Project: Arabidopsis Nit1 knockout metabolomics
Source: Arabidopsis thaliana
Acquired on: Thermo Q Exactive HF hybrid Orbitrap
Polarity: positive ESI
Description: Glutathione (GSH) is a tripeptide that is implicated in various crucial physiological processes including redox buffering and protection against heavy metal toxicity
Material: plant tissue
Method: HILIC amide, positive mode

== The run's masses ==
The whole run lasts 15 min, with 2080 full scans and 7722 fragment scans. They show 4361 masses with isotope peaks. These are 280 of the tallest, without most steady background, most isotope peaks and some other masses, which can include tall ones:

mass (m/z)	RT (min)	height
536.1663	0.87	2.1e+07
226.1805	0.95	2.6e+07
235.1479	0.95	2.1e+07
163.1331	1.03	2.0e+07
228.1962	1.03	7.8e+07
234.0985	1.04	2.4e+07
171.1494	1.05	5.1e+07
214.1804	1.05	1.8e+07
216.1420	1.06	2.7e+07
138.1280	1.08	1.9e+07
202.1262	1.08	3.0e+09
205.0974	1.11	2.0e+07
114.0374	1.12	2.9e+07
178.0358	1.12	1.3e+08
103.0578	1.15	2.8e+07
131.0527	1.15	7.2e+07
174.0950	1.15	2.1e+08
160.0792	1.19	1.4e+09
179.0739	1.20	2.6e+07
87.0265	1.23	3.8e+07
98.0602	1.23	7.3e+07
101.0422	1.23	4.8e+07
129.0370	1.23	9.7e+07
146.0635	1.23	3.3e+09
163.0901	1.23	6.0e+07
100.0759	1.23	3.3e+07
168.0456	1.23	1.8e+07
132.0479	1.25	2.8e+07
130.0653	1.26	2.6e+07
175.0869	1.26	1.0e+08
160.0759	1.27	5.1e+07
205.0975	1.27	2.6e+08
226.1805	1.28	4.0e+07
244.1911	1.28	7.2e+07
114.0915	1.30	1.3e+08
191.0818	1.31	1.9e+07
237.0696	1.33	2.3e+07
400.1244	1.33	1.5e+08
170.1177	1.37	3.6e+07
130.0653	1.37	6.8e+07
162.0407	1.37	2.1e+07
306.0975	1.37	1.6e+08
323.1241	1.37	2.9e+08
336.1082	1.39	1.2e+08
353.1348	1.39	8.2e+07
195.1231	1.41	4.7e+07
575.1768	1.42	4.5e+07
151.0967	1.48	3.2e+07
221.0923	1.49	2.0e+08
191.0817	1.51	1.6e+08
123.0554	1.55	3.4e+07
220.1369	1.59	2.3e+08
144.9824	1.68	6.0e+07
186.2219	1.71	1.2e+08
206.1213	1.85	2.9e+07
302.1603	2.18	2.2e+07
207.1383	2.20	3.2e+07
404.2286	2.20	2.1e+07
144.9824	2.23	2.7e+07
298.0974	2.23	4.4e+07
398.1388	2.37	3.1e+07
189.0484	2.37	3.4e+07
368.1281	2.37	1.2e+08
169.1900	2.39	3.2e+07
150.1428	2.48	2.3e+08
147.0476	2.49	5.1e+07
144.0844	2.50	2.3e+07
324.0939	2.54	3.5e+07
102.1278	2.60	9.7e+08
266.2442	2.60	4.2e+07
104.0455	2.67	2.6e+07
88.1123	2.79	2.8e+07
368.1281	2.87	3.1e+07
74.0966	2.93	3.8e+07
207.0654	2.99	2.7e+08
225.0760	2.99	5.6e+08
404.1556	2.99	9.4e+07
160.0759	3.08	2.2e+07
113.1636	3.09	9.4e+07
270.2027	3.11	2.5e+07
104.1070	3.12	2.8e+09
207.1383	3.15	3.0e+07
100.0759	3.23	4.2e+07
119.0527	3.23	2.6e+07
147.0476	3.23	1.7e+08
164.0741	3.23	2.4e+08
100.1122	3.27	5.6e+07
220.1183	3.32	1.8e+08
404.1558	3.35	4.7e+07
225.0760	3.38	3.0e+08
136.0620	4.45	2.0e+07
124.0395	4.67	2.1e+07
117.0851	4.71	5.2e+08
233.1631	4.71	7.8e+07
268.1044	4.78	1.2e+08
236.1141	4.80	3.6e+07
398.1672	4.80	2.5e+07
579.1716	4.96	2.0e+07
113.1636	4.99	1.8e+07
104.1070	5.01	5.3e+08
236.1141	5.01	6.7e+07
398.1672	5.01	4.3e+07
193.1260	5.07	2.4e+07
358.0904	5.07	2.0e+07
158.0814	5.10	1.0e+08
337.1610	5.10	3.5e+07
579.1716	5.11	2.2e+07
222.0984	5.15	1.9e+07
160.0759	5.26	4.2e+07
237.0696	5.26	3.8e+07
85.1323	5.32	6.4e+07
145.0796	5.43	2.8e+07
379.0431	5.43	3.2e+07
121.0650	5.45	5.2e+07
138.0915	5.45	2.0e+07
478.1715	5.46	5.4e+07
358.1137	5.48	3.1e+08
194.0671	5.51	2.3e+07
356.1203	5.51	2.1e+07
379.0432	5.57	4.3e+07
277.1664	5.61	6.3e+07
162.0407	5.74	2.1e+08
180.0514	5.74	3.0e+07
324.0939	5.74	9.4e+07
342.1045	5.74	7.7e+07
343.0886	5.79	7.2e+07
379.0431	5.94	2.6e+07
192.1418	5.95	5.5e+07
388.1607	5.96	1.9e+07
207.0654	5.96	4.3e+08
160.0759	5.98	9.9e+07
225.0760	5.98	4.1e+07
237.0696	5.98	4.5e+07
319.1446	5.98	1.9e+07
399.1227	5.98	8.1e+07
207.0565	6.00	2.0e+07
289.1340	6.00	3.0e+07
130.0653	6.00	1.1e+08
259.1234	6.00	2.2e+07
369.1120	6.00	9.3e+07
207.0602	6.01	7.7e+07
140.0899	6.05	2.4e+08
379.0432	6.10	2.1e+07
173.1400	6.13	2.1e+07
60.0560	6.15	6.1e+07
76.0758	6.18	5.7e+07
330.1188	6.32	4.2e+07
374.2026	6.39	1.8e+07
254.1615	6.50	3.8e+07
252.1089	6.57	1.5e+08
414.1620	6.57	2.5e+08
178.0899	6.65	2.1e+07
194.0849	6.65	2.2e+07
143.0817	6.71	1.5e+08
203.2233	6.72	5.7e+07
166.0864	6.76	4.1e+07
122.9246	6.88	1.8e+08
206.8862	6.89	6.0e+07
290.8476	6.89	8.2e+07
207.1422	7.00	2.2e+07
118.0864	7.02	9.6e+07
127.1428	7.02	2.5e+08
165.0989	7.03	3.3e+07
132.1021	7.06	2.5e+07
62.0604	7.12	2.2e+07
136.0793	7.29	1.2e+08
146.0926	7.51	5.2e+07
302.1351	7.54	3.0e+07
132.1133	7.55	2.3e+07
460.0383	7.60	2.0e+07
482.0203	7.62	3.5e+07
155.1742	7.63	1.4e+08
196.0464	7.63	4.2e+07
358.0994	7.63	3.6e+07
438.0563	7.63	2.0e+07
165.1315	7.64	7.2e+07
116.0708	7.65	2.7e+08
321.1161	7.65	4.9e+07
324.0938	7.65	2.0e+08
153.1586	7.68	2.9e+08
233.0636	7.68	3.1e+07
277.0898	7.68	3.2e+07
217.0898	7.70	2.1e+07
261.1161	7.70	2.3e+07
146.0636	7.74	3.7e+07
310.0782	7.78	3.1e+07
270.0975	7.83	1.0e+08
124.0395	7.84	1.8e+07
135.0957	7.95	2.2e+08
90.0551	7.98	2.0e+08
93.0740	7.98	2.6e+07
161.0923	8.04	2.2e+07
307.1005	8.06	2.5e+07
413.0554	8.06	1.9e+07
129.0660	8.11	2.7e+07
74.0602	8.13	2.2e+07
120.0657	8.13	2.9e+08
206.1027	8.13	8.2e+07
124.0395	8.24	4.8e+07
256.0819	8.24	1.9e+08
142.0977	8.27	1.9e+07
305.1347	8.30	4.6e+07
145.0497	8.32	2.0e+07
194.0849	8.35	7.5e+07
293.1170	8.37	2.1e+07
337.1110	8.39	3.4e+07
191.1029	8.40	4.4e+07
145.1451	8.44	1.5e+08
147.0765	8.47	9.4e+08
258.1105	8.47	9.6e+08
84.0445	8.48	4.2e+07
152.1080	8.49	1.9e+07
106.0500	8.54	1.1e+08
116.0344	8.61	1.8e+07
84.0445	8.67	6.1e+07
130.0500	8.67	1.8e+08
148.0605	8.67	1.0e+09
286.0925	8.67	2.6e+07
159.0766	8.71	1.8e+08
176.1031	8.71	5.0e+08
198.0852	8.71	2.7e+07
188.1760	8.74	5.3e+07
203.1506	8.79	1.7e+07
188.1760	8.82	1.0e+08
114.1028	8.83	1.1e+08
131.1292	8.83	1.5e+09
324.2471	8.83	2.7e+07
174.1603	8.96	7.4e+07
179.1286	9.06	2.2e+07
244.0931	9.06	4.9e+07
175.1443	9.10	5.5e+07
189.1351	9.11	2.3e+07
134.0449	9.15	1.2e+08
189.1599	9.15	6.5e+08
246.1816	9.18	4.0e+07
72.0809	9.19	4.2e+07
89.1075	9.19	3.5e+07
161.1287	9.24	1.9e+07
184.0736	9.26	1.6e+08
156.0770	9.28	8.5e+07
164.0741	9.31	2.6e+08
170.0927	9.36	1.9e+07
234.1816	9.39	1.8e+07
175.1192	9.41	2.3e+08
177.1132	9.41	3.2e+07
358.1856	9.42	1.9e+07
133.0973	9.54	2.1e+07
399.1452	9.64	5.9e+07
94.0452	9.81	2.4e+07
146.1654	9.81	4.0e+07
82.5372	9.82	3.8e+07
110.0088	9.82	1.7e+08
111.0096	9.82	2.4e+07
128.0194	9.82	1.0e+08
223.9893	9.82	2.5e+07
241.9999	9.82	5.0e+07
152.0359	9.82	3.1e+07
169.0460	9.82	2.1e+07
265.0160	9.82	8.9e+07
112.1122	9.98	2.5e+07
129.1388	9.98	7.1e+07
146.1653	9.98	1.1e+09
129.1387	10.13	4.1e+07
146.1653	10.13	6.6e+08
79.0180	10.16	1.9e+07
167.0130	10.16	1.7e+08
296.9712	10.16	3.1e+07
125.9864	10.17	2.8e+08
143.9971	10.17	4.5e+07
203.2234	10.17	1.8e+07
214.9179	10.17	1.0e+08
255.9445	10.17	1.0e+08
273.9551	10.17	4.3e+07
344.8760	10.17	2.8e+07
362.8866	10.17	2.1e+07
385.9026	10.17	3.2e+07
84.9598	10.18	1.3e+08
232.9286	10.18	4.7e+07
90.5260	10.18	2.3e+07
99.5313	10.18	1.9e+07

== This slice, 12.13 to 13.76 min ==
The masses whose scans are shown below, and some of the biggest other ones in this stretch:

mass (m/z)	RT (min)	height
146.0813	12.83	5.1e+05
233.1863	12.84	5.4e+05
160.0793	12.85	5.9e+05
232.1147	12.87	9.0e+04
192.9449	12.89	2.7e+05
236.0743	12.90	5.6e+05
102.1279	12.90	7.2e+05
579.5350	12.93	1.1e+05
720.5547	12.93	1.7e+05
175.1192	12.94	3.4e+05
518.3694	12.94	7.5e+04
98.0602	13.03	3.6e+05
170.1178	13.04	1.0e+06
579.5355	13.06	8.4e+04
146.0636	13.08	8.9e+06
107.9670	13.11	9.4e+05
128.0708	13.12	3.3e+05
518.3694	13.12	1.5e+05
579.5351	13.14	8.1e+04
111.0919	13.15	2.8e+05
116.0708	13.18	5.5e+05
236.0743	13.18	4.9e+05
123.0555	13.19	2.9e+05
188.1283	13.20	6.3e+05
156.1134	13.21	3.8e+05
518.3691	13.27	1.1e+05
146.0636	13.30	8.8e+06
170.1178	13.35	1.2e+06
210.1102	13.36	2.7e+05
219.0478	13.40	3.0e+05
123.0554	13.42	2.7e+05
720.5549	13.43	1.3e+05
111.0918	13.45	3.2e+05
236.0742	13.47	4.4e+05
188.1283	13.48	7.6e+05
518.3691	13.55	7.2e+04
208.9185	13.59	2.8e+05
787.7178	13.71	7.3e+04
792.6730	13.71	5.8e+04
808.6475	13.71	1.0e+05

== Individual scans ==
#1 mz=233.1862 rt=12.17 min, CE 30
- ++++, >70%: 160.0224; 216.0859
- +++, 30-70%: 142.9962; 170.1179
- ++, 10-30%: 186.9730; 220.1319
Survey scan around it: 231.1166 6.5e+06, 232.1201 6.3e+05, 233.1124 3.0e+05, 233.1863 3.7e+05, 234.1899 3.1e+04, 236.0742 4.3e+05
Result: Best ion formula, uncertain: C11H25N2O3+. Some main peaks are unassigned, so the spectrum may be mixed.

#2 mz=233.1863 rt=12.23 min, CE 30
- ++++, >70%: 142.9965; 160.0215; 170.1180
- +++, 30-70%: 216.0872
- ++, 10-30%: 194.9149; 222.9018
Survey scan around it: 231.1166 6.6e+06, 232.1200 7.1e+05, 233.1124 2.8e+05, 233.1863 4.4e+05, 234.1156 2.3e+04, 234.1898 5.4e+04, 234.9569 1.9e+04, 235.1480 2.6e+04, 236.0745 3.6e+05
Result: Best ion formula, uncertain: C11H25N2O3+. Some main peaks are unassigned, so the spectrum may be mixed.

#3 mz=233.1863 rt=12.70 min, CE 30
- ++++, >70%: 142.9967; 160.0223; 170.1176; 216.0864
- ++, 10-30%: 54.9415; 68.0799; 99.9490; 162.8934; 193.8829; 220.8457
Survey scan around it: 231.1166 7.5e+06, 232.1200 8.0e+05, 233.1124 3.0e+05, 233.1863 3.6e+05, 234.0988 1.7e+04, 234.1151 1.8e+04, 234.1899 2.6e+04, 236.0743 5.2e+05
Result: Best ion formula, uncertain: C11H25N2O3+. Some main peaks are unassigned, so the spectrum may be mixed.

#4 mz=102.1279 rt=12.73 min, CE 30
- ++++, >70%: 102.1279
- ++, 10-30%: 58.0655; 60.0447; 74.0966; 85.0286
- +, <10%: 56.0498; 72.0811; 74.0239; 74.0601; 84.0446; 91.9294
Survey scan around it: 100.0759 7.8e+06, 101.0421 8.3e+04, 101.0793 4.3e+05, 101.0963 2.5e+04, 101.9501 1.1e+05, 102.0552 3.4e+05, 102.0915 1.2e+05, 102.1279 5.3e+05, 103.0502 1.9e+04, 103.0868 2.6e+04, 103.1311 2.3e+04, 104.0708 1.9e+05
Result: Tentatively Triethylamine, CCN(CC)CC (C6H15N, [M+H]+). The spectrum may be mixed.

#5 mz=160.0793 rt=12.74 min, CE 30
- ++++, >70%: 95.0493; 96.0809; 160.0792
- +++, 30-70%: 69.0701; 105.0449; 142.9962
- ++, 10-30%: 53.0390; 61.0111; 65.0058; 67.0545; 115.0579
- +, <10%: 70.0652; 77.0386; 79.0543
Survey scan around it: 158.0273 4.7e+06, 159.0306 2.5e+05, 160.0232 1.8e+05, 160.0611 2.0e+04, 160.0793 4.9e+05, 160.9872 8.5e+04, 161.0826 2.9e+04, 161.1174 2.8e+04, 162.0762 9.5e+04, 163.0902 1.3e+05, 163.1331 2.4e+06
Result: Tentatively 6-methylsulfinylhexanenitrile, C[S+]([O-])CCCCCC#N (C7H13NOS, [M+H]+).
Annotated peaks: 160.0792: C7H14NOS+ (precursor); 115.0579: C6H11S+ (loss of CH3NO); 96.0809: C6H10N+ (loss of CH4OS); 95.0493: C6H7O+; 79.0543: C6H7+; 77.0386: C6H5+; 70.0652: C4H8N+ (loss of C3H6OS); 69.0701: C5H9+ (loss of C2H5NOS); 67.0545: C5H7+ (loss of C2H7NOS); 65.0058: CH5OS+ (loss of C6H9N); 61.0111: C2H5S+ (loss of C5H9NO); 53.0390: C4H5+
Candidates for C7H13NOS [M+H]+, with the chance of each: 6-methylsulfinylhexanenitrile, C[S+]([O-])CCCCCC#N: 0.52; 6-(methylthio)hexanenitrile oxide, CSCCCCCC#[N+][O-]: 0.07; none of these: 0.41

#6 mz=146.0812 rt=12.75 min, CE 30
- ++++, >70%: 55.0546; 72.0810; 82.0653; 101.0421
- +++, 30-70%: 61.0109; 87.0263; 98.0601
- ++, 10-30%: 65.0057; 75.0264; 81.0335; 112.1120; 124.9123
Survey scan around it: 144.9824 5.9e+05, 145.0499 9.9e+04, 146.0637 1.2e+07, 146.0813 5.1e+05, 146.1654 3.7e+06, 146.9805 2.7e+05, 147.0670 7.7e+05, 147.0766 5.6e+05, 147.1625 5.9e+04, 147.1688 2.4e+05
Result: Tentatively N-Isobutyrylglycine, CC(C)C(=O)NCC(=O)O or a related isomer (C6H11NO3, [M+H]+). The spectrum may be mixed.
Annotated peaks: 98.0601: C5H8NO+ (loss of CH4O2); 82.0653: C5H8N+ (loss of CH2O2 + H2O); 81.0335: C5H5O+; 72.0810: C4H10N+ (loss of C2H2O3); 55.0546: C4H7+ (loss of C2H5NO3)
Candidates for C6H11NO3 [M+H]+, with the chance of each: N-Isobutyrylglycine, CC(C)C(=O)NCC(=O)O: 0.26; O=C(O)C1CCC(O)CN1: 0.04; none of these: 0.70

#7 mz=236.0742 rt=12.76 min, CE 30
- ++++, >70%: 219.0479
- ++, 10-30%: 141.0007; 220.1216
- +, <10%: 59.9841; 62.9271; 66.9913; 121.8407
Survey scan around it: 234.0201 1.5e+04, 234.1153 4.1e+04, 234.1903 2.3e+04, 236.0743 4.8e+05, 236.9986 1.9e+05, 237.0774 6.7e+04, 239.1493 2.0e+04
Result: Best ion formula, uncertain: C12H14NO2S+.
Annotated peaks: 219.0479: C12H11O2S+ (loss of NH3); 141.0007: C6H5O2S+ (loss of C6H9N)

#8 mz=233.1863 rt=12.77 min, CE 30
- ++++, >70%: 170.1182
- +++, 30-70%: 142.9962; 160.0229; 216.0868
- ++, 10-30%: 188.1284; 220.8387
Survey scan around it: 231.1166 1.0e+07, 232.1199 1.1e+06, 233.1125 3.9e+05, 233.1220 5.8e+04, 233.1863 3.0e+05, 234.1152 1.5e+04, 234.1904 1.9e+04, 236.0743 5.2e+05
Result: Best ion formula, uncertain: C11H25N2O3+. Some main peaks are unassigned, so the spectrum may be mixed. The spectrum may be mixed.

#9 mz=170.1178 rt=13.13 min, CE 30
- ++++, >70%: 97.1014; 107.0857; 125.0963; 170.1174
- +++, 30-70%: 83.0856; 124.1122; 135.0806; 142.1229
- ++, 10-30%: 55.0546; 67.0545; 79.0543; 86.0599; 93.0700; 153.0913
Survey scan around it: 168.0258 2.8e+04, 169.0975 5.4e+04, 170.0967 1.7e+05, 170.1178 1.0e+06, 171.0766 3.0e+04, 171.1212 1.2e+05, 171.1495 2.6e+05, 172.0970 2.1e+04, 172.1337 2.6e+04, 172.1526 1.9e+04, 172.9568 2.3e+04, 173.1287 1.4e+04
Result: Composition C9H16NO2+; not identified further.
Annotated peaks: 170.1174: C9H16NO2+ (precursor); 153.0913: C9H13O2+ (loss of NH3); 142.1229: C8H16NO+ (loss of CO); 135.0806: C9H11O+ (loss of H2O + NH3); 125.0963: C8H13O+ (loss of CH3NO); 124.1122: C8H14N+ (loss of CH2O2); 107.0857: C8H11+ (loss of CH5NO2); 97.1014: C7H13+ (loss of C2H3NO2); 93.0700: C7H9+ (loss of C2H7NO2); 86.0599: C4H8NO+ (loss of C5H8O); 83.0856: C6H11+ (loss of C3H5NO2); 79.0543: C6H7+ (loss of C3H9NO2); 67.0545: C5H7+; 55.0546: C4H7+

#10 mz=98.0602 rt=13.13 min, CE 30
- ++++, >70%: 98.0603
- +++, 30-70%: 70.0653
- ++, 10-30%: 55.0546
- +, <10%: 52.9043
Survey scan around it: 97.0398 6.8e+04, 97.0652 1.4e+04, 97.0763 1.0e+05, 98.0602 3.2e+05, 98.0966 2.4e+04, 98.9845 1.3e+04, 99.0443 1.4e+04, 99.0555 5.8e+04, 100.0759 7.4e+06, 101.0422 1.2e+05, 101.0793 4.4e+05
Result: Composition C5H8NO+; not identified further. Possibly formed in the source.
Annotated peaks: 98.0603: C5H8NO+ (precursor); 70.0653: C4H8N+ (loss of CO); 55.0546: C4H7+ (loss of HNCO)

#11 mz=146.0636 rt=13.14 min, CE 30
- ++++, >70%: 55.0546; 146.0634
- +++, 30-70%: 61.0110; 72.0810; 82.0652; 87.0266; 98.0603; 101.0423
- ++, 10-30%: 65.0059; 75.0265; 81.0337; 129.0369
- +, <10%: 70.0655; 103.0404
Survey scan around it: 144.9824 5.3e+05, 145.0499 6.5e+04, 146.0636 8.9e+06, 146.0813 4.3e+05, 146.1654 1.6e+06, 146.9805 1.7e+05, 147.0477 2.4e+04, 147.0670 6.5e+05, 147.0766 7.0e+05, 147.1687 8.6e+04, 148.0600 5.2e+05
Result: Composition C6H12NOS+; not identified further.
Annotated peaks: 146.0634: C6H12NOS+ (precursor); 129.0369: C6H9OS+ (loss of NH3); 101.0423: C5H9S+ (loss of CH3NO); 98.0603: C5H8NO+ (loss of CH4S); 87.0266: C4H7S+ (loss of C2H5NO); 82.0652: C5H8N+ (loss of CH4OS); 81.0337: C5H5O+; 75.0265: C3H7S+ (loss of C3H5NO); 72.0810: C4H10N+ (loss of C2H2OS); 70.0655: C4H8N+ (loss of C2H4OS); 65.0059: CH5OS+ (loss of C5H7N); 61.0110: C2H5S+ (loss of C4H7NO); 55.0546: C4H7+ (loss of C2H5NOS)

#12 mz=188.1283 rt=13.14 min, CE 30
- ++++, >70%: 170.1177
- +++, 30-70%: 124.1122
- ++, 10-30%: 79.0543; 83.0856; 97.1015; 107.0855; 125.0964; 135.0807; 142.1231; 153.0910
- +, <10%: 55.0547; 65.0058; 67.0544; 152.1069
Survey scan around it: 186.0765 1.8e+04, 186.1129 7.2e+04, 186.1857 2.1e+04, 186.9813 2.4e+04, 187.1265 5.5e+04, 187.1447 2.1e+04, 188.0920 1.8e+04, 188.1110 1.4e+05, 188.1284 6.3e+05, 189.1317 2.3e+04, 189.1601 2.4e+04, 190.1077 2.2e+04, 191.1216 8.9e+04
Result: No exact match. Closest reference: Azelaic acid, O=C(O)CCCCCCCC(=O)O ([M+H]+ 189.1121), shifted by -0.9840 (+HN -O). Formula C9H17NO3, [M+H]+. The formula is firmer than the structure.
Annotated peaks: 170.1177: C9H16NO2+ (loss of H2O); 153.0910: C9H13O2+ (loss of H2O + NH3); 152.1069: C9H14NO+ (loss of 2 H2O); 142.1231: C8H16NO+ (loss of CH2O2); 135.0807: C9H11O+ (loss of 2 H2O + NH3); 125.0964: C8H13O+ (loss of CH5NO2); 124.1122: C8H14N+ (loss of CH2O2 + H2O); 107.0855: C8H11+; 97.1015: C7H13+ (loss of C2H5NO3); 83.0856: C6H11+; 79.0543: C6H7+; 67.0544: C5H7+; 55.0547: C4H7+

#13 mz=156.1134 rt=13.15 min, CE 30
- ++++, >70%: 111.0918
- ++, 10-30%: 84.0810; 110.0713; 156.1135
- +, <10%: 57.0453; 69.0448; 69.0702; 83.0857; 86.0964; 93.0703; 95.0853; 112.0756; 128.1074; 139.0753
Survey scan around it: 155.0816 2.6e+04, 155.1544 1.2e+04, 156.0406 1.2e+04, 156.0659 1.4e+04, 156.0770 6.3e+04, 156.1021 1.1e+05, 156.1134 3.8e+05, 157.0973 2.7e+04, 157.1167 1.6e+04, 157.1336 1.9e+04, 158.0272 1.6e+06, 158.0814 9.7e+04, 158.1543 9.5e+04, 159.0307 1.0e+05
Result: Composition C7H14N3O+; not identified further. Likely class: Carboxylic acids and derivatives.
Annotated peaks: 156.1135: C7H14N3O+ (precursor); 112.0756: C6H10NO+ (loss of CH4N2); 111.0918: C6H11N2+ (loss of CH3NO); 110.0713: C5H8N3+ (loss of C2H6O); 84.0810: C5H10N+ (loss of C2H4N2O); 83.0857: C6H11+ (loss of CH3N3O)

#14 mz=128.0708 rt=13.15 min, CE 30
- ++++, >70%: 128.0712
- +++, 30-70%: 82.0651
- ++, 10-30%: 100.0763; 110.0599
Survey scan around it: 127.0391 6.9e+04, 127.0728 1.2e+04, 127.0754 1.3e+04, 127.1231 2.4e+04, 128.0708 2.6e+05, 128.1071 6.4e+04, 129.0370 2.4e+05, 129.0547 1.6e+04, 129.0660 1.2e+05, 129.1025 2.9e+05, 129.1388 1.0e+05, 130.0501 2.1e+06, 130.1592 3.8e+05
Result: Composition C6H10NO2+; not identified further.
Annotated peaks: 128.0712: C6H10NO2+ (precursor); 110.0599: C6H8NO+ (loss of H2O); 100.0763: C5H10NO+ (loss of CO); 82.0651: C5H8N+ (loss of CH2O2)

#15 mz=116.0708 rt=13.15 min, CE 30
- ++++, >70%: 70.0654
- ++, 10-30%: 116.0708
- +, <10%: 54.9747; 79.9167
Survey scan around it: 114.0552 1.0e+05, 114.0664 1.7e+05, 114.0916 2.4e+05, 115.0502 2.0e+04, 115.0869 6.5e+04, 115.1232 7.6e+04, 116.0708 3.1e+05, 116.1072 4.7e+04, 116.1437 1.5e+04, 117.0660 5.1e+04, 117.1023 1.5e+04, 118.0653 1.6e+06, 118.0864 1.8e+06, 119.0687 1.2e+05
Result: Composition C5H10NO2+; not identified further. Likely class: Carboxylic acids and derivatives. Possibly formed in the source.
Annotated peaks: 116.0708: C5H10NO2+ (precursor); 70.0654: C4H8N+ (loss of CH2O2)

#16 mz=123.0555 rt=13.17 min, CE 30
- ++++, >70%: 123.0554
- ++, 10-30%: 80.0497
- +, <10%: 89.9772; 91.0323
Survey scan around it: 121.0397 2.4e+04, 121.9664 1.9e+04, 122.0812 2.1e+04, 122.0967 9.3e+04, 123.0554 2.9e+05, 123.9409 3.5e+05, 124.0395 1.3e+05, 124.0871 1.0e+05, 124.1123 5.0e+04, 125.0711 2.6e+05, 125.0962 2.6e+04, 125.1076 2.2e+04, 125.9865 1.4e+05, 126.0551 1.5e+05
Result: Ion C6H7N2O+, likely [M+H]+ of C6H6N2O; structure open.
Annotated peaks: 123.0554: C6H7N2O+ (precursor); 80.0497: C5H6N+ (loss of HNCO)
Candidates for C6H6N2O [M+H]+, with the chance of each: Nicotinamide, NC(=O)c1cccnc1: 0.41; Isonicotinamide, NC(=O)c1ccncc1: 0.13; 4H-pyrrolo[1,2-e][1,2,5]oxadiazine, C1=NOc2cccn2C1: 0.03; none of these: 0.43

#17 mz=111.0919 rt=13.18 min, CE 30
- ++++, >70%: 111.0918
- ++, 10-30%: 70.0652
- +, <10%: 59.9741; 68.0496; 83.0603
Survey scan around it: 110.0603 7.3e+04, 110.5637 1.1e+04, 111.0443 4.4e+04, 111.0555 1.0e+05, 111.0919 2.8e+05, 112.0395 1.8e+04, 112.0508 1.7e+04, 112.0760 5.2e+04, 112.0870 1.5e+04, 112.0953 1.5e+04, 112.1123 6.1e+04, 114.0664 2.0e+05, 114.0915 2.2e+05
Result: Composition C6H11N2+; not identified further.
Annotated peaks: 111.0918: C6H11N2+ (precursor); 83.0603: C4H7N2+ (loss of C2H4); 70.0652: C4H8N+ (loss of C2H3N); 68.0496: C4H6N+ (loss of C2H5N)

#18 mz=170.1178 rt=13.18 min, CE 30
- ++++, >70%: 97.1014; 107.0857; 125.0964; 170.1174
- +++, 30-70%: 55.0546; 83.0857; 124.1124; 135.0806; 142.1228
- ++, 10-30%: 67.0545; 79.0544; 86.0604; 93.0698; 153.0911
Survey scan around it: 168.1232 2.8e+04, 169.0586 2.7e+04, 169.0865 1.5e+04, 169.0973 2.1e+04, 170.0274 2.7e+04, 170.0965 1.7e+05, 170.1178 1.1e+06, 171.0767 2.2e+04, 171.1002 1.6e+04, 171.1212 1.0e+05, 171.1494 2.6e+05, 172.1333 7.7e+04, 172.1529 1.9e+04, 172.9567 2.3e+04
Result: Composition C9H16NO2+; not identified further.
Annotated peaks: 170.1174: C9H16NO2+ (precursor); 153.0911: C9H13O2+ (loss of NH3); 142.1228: C8H16NO+ (loss of CO); 135.0806: C9H11O+ (loss of H2O + NH3); 125.0964: C8H13O+ (loss of CH3NO); 124.1124: C8H14N+ (loss of CH2O2); 107.0857: C8H11+ (loss of CH5NO2); 97.1014: C7H13+ (loss of C2H3NO2); 93.0698: C7H9+ (loss of C2H7NO2); 86.0604: C4H8NO+ (loss of C5H8O); 83.0857: C6H11+ (loss of C3H5NO2); 79.0544: C6H7+ (loss of C3H9NO2); 67.0545: C5H7+; 55.0546: C4H7+

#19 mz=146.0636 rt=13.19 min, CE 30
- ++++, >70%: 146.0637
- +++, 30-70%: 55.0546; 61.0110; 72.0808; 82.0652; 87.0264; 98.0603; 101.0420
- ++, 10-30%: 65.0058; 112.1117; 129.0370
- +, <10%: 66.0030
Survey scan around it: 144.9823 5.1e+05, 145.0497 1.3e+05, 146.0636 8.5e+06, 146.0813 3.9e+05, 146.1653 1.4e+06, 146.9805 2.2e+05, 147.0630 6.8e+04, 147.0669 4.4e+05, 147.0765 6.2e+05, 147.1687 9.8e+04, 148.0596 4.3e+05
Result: Composition C6H12NOS+; not identified further.
Annotated peaks: 146.0637: C6H12NOS+ (precursor); 129.0370: C6H9OS+ (loss of NH3); 101.0420: C5H9S+ (loss of CH3NO); 98.0603: C5H8NO+ (loss of CH4S); 87.0264: C4H7S+ (loss of C2H5NO); 82.0652: C5H8N+ (loss of CH4OS); 72.0808: C4H10N+ (loss of C2H2OS); 65.0058: CH5OS+ (loss of C5H7N); 61.0110: C2H5S+ (loss of C4H7NO); 55.0546: C4H7+ (loss of C2H5NOS)

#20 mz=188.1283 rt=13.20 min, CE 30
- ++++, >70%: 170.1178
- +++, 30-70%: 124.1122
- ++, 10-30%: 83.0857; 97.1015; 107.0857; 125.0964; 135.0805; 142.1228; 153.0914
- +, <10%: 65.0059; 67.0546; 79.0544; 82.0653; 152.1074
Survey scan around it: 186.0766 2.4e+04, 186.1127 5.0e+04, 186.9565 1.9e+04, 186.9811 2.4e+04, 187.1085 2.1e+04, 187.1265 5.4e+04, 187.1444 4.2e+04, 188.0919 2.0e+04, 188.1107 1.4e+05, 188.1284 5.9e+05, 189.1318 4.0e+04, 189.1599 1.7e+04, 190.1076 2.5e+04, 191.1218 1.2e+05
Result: Level 3: related to the [M+H]+ ion of Azelaic acid, O=C(O)CCCCCCCC(=O)O, with +HN -O (-0.9840 Da). Ion C9H18NO3+, neutral C9H17NO3. The link is tentative.
Annotated peaks: 170.1178: C9H16NO2+ (loss of H2O); 153.0914: C9H13O2+ (loss of H2O + NH3); 152.1074: C9H14NO+ (loss of 2 H2O); 142.1228: C8H16NO+ (loss of CH2O2); 135.0805: C9H11O+ (loss of 2 H2O + NH3); 125.0964: C8H13O+ (loss of CH5NO2); 124.1122: C8H14N+ (loss of CH2O2 + H2O); 107.0857: C8H11+; 97.1015: C7H13+ (loss of C2H5NO3); 83.0857: C6H11+; 82.0653: C5H8N+; 79.0544: C6H7+; 67.0546: C5H7+

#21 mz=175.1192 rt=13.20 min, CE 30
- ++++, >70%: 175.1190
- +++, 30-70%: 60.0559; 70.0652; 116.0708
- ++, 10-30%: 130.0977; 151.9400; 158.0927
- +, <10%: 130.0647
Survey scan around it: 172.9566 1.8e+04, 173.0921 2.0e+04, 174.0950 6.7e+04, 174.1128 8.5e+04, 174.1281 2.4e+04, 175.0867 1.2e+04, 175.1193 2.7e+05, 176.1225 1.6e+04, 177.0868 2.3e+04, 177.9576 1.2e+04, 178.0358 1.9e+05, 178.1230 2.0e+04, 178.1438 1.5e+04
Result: Level 2: Arginine | C6H14N4O2 | [M+H]+ | NC(N)=NCCCC(N)C(=O)O.
Annotated peaks: 175.1190: C6H15N4O2+ (precursor); 158.0927: C6H12N3O2+ (loss of NH3); 130.0977: C5H12N3O+ (loss of CH3NO); 116.0708: C5H10NO2+ (loss of CH5N3); 70.0652: C4H8N+

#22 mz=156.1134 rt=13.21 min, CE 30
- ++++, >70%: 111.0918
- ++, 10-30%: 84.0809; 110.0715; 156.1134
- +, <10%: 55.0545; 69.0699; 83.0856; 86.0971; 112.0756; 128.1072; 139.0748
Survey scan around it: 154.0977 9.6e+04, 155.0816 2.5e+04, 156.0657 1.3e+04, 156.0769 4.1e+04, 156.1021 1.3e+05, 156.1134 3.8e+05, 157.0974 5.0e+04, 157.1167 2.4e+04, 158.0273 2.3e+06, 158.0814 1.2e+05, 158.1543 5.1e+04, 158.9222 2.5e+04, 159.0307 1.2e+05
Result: Composition C7H14N3O+; not identified further.
Annotated peaks: 156.1134: C7H14N3O+ (precursor); 112.0756: C6H10NO+ (loss of CH4N2); 111.0918: C6H11N2+ (loss of CH3NO); 110.0715: C5H8N3+ (loss of C2H6O); 84.0809: C5H10N+ (loss of C2H4N2O); 83.0856: C6H11+ (loss of CH3N3O)

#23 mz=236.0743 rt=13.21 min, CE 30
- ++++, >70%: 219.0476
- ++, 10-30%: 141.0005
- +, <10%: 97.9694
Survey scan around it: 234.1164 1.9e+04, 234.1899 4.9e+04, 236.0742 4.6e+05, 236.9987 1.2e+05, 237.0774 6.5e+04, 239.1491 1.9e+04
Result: Composition C12H14NO2S+; not identified further.
Annotated peaks: 219.0476: C12H11O2S+ (loss of NH3); 141.0005: C6H5O2S+ (loss of C6H9N); 97.9694: C3NOS+

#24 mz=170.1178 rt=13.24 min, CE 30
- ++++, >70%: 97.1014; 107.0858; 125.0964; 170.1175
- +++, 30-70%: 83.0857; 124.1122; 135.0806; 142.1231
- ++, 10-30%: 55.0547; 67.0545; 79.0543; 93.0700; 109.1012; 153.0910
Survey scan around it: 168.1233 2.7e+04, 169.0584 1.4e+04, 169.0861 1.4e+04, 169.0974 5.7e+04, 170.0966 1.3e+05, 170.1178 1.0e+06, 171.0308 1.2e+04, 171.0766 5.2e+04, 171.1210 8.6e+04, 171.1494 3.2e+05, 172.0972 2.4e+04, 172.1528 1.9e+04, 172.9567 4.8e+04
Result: Composition C9H16NO2+; not identified further.
Annotated peaks: 170.1175: C9H16NO2+ (precursor); 153.0910: C9H13O2+ (loss of NH3); 142.1231: C8H16NO+ (loss of CO); 135.0806: C9H11O+ (loss of H2O + NH3); 125.0964: C8H13O+ (loss of CH3NO); 124.1122: C8H14N+ (loss of CH2O2); 109.1012: C8H13+ (loss of CH3NO2); 107.0858: C8H11+ (loss of CH5NO2); 97.1014: C7H13+ (loss of C2H3NO2); 93.0700: C7H9+ (loss of C2H7NO2); 83.0857: C6H11+ (loss of C3H5NO2); 79.0543: C6H7+ (loss of C3H9NO2); 67.0545: C5H7+; 55.0547: C4H7+

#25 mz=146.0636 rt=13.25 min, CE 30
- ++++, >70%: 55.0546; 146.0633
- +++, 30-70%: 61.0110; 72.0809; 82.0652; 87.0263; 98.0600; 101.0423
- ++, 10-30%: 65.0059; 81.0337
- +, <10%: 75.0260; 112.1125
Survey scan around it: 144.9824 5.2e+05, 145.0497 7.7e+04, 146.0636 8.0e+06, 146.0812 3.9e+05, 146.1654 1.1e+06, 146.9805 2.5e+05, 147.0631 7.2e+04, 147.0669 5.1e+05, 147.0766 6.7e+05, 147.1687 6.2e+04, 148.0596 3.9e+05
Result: Composition C6H12NOS+; not identified further.
Annotated peaks: 146.0633: C6H12NOS+ (precursor); 101.0423: C5H9S+ (loss of CH3NO); 98.0600: C5H8NO+ (loss of CH4S); 87.0263: C4H7S+ (loss of C2H5NO); 82.0652: C5H8N+ (loss of CH4OS); 81.0337: C5H5O+; 75.0260: C3H7S+ (loss of C3H5NO); 72.0809: C4H10N+ (loss of C2H2OS); 65.0059: CH5OS+ (loss of C5H7N); 61.0110: C2H5S+ (loss of C4H7NO); 55.0546: C4H7+ (loss of C2H5NOS)

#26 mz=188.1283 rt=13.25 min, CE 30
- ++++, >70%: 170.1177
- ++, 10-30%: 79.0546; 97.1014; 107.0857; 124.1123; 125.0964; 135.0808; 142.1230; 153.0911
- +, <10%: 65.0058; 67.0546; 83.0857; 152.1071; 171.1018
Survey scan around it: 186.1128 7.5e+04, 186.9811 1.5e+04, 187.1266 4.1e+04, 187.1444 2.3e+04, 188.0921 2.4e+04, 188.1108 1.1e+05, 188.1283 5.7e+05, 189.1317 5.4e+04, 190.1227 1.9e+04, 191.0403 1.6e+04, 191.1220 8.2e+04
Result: Level 3: related to the [M+H]+ ion of Azelaic acid, O=C(O)CCCCCCCC(=O)O, with +HN -O (-0.9840 Da). So [M+H]+ of C9H17NO3. Treat the relationship as a lead only.
Annotated peaks: 171.1018: C9H15O3+ (loss of NH3); 170.1177: C9H16NO2+ (loss of H2O); 153.0911: C9H13O2+ (loss of H2O + NH3); 152.1071: C9H14NO+ (loss of 2 H2O); 142.1230: C8H16NO+ (loss of CH2O2); 135.0808: C9H11O+ (loss of 2 H2O + NH3); 125.0964: C8H13O+ (loss of CH5NO2); 124.1123: C8H14N+ (loss of CH2O2 + H2O); 107.0857: C8H11+; 97.1014: C7H13+ (loss of C2H5NO3); 83.0857: C6H11+; 79.0546: C6H7+; 67.0546: C5H7+

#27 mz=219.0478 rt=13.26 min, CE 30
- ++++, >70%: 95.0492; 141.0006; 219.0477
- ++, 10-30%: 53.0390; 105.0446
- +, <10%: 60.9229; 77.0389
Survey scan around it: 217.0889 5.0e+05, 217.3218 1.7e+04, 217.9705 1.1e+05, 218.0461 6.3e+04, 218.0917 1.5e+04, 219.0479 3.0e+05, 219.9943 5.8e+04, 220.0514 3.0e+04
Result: C12H10O2S, seen as [M+H]+. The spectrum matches Diphenylsulfone, O=S(=O)(c1ccccc1)c1ccccc1 (MSI level 2).
Annotated peaks: 219.0477: C12H11O2S+ (precursor); 141.0006: C6H5O2S+ (loss of C6H6); 95.0492: C6H7O+; 77.0389: C6H5+ phenyl; 53.0390: C4H5+

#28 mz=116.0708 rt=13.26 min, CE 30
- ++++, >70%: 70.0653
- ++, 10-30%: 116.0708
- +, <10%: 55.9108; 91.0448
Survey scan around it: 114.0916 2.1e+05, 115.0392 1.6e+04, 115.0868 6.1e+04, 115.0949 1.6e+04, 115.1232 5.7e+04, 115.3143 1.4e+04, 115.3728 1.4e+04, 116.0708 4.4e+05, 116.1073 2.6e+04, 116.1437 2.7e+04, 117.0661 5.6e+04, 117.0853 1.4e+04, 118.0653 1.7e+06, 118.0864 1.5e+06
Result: Composition C5H10NO2+; not identified further. Possibly formed in the source.
Annotated peaks: 116.0708: C5H10NO2+ (precursor); 70.0653: C4H8N+ (loss of CH2O2)

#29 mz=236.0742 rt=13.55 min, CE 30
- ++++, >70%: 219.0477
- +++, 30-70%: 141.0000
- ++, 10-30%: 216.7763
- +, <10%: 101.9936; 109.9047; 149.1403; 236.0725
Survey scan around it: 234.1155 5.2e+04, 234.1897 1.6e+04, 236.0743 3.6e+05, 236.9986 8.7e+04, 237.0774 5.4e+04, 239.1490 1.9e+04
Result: Composition C12H14NO2S+; not identified further.
Annotated peaks: 236.0725: C12H14NO2S+ (precursor); 219.0477: C12H11O2S+ (loss of NH3); 141.0000: C6H5O2S+ (loss of C6H9N)

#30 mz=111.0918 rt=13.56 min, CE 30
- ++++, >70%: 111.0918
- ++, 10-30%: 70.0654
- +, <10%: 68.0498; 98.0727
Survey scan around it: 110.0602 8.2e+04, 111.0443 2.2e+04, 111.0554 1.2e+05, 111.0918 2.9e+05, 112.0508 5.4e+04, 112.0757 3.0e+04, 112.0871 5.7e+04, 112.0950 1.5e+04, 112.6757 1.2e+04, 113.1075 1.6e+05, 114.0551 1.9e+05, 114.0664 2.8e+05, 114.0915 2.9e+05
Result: Composition C6H11N2+; not identified further.
Annotated peaks: 111.0918: C6H11N2+ (precursor); 70.0654: C4H8N+ (loss of C2H3N); 68.0498: C4H6N+ (loss of C2H5N)

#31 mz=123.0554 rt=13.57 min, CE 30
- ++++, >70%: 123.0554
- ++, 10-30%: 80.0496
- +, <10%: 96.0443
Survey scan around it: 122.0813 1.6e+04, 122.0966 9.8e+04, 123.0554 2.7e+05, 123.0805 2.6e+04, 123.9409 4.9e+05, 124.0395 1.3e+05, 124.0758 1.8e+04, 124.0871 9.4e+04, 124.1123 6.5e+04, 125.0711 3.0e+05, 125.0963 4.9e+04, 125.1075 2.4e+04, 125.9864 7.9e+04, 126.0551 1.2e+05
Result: [M+H]+ of C6H6N2O: Nicotinamide, NC(=O)c1cccnc1.
Annotated peaks: 123.0554: C6H7N2O+ (precursor); 96.0443: C5H6NO+ (loss of HCN); 80.0496: C5H6N+ (loss of HNCO)
Candidates for C6H6N2O [M+H]+, with the chance of each: Nicotinamide, NC(=O)c1cccnc1: 0.93; Isonicotinamide, NC(=O)c1ccncc1: 0.04; none of these: 0.03

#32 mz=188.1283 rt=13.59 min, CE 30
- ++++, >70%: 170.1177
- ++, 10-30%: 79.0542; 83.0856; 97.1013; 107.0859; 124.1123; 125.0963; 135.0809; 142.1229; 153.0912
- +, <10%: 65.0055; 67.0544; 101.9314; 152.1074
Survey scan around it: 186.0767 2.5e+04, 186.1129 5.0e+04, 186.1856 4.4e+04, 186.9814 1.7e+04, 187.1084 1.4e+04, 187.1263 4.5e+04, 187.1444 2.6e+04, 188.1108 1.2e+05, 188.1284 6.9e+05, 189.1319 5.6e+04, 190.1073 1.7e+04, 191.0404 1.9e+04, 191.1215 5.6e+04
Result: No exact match. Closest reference: Azelaic acid, O=C(O)CCCCCCCC(=O)O ([M+H]+ 189.1121), shifted by -0.9840 (+HN -O). So [M+H]+ of C9H17NO3. The formula is firmer than the structure.
Annotated peaks: 170.1177: C9H16NO2+ (loss of H2O); 153.0912: C9H13O2+ (loss of H2O + NH3); 152.1074: C9H14NO+ (loss of 2 H2O); 142.1229: C8H16NO+ (loss of CH2O2); 135.0809: C9H11O+ (loss of 2 H2O + NH3); 125.0963: C8H13O+ (loss of CH5NO2); 124.1123: C8H14N+ (loss of CH2O2 + H2O); 107.0859: C8H11+; 97.1013: C7H13+ (loss of C2H5NO3); 83.0856: C6H11+; 79.0542: C6H7+; 67.0544: C5H7+

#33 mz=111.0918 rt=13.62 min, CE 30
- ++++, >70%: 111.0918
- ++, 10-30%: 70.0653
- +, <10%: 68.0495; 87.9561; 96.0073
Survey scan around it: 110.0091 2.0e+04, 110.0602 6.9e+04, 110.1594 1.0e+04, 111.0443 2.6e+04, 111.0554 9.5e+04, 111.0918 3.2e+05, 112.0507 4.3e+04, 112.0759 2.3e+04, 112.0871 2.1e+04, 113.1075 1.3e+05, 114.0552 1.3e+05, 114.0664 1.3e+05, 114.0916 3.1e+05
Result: Composition C6H11N2+; not identified further.
Annotated peaks: 111.0918: C6H11N2+ (precursor); 70.0653: C4H8N+ (loss of C2H3N); 68.0495: C4H6N+ (loss of C2H5N)

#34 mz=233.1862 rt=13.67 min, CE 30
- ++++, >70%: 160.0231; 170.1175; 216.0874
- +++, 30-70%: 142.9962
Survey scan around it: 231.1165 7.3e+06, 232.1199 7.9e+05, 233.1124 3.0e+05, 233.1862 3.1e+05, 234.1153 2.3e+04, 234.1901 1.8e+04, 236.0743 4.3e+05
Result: Best ion formula, uncertain: C11H25N2O3+. Some main peaks are unassigned, so the spectrum may be mixed. The spectrum may be mixed.

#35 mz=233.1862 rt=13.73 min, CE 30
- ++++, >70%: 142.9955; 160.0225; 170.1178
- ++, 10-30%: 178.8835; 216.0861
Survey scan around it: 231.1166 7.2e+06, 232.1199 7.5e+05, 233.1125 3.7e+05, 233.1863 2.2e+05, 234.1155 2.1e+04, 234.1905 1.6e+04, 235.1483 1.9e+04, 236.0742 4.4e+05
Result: Best ion formula, uncertain: C11H25N2O3+. Some main peaks are unassigned, so the spectrum may be mixed. The spectrum may be mixed.

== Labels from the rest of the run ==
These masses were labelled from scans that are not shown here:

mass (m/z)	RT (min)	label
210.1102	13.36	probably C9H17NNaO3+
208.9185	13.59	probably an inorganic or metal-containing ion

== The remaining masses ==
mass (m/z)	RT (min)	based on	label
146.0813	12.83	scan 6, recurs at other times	tentatively N-Isobutyrylglycine or an isomer, C6H11NO3 [M+H]+ (the spectrum may be mixed) (perhaps background, or a peak's tail)
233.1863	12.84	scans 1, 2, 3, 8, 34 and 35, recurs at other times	tentatively C11H25N2O3+ (the spectrum may be mixed) (perhaps background, or a peak's tail)
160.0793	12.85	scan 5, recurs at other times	tentatively 6-methylsulfinylhexanenitrile, C7H13NOS [M+H]+ (perhaps background, or a peak's tail)
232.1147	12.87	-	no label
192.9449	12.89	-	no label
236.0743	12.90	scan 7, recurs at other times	tentatively C12H14NO2S+ (perhaps background, or a peak's tail)
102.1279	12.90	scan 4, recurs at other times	tentatively Triethylamine, C6H15N [M+H]+ (the spectrum may be mixed), usually a lab contaminant (perhaps background, or a peak's tail)
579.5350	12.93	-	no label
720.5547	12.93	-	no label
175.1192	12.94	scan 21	putatively Arginine, C6H14N4O2 [M+H]+
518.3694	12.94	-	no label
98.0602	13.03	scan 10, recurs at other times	C5H8NO+ (perhaps background, or a peak's tail)
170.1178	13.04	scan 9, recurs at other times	C9H16NO2+ (perhaps background, or a peak's tail)
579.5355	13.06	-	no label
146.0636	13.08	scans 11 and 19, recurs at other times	C6H12NOS+ (perhaps background, or a peak's tail)
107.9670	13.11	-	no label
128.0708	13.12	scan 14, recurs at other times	C6H10NO2+ (perhaps background, or a peak's tail)
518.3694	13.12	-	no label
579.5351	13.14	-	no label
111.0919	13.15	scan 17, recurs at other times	C6H11N2+ (perhaps background, or a peak's tail)
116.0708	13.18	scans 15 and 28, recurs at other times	C5H10NO2+ (perhaps background, or a peak's tail)
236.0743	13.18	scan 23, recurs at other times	C12H14NO2S+ (perhaps background, or a peak's tail)
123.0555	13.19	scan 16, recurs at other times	probably C6H6N2O [M+H]+ (perhaps background, or a peak's tail)
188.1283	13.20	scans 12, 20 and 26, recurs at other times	probably C9H17NO3 [M+H]+ (perhaps background, or a peak's tail)
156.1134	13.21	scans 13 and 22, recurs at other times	C7H14N3O+ (perhaps background, or a peak's tail)
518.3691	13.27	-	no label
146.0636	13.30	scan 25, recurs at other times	C6H12NOS+ (perhaps background, or a peak's tail)
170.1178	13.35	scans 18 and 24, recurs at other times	C9H16NO2+ (perhaps background, or a peak's tail)
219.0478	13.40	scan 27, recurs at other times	putatively Diphenylsulfone, C12H10O2S [M+H]+, usually a lab contaminant (perhaps background, or a peak's tail)
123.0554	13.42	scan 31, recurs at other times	Nicotinamide, C6H6N2O [M+H]+ (perhaps background, or a peak's tail)
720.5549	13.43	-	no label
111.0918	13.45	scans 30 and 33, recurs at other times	C6H11N2+ (perhaps background, or a peak's tail)
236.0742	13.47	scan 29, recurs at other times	C12H14NO2S+ (perhaps background, or a peak's tail)
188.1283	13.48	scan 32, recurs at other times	probably C9H17NO3 [M+H]+ (perhaps background, or a peak's tail)
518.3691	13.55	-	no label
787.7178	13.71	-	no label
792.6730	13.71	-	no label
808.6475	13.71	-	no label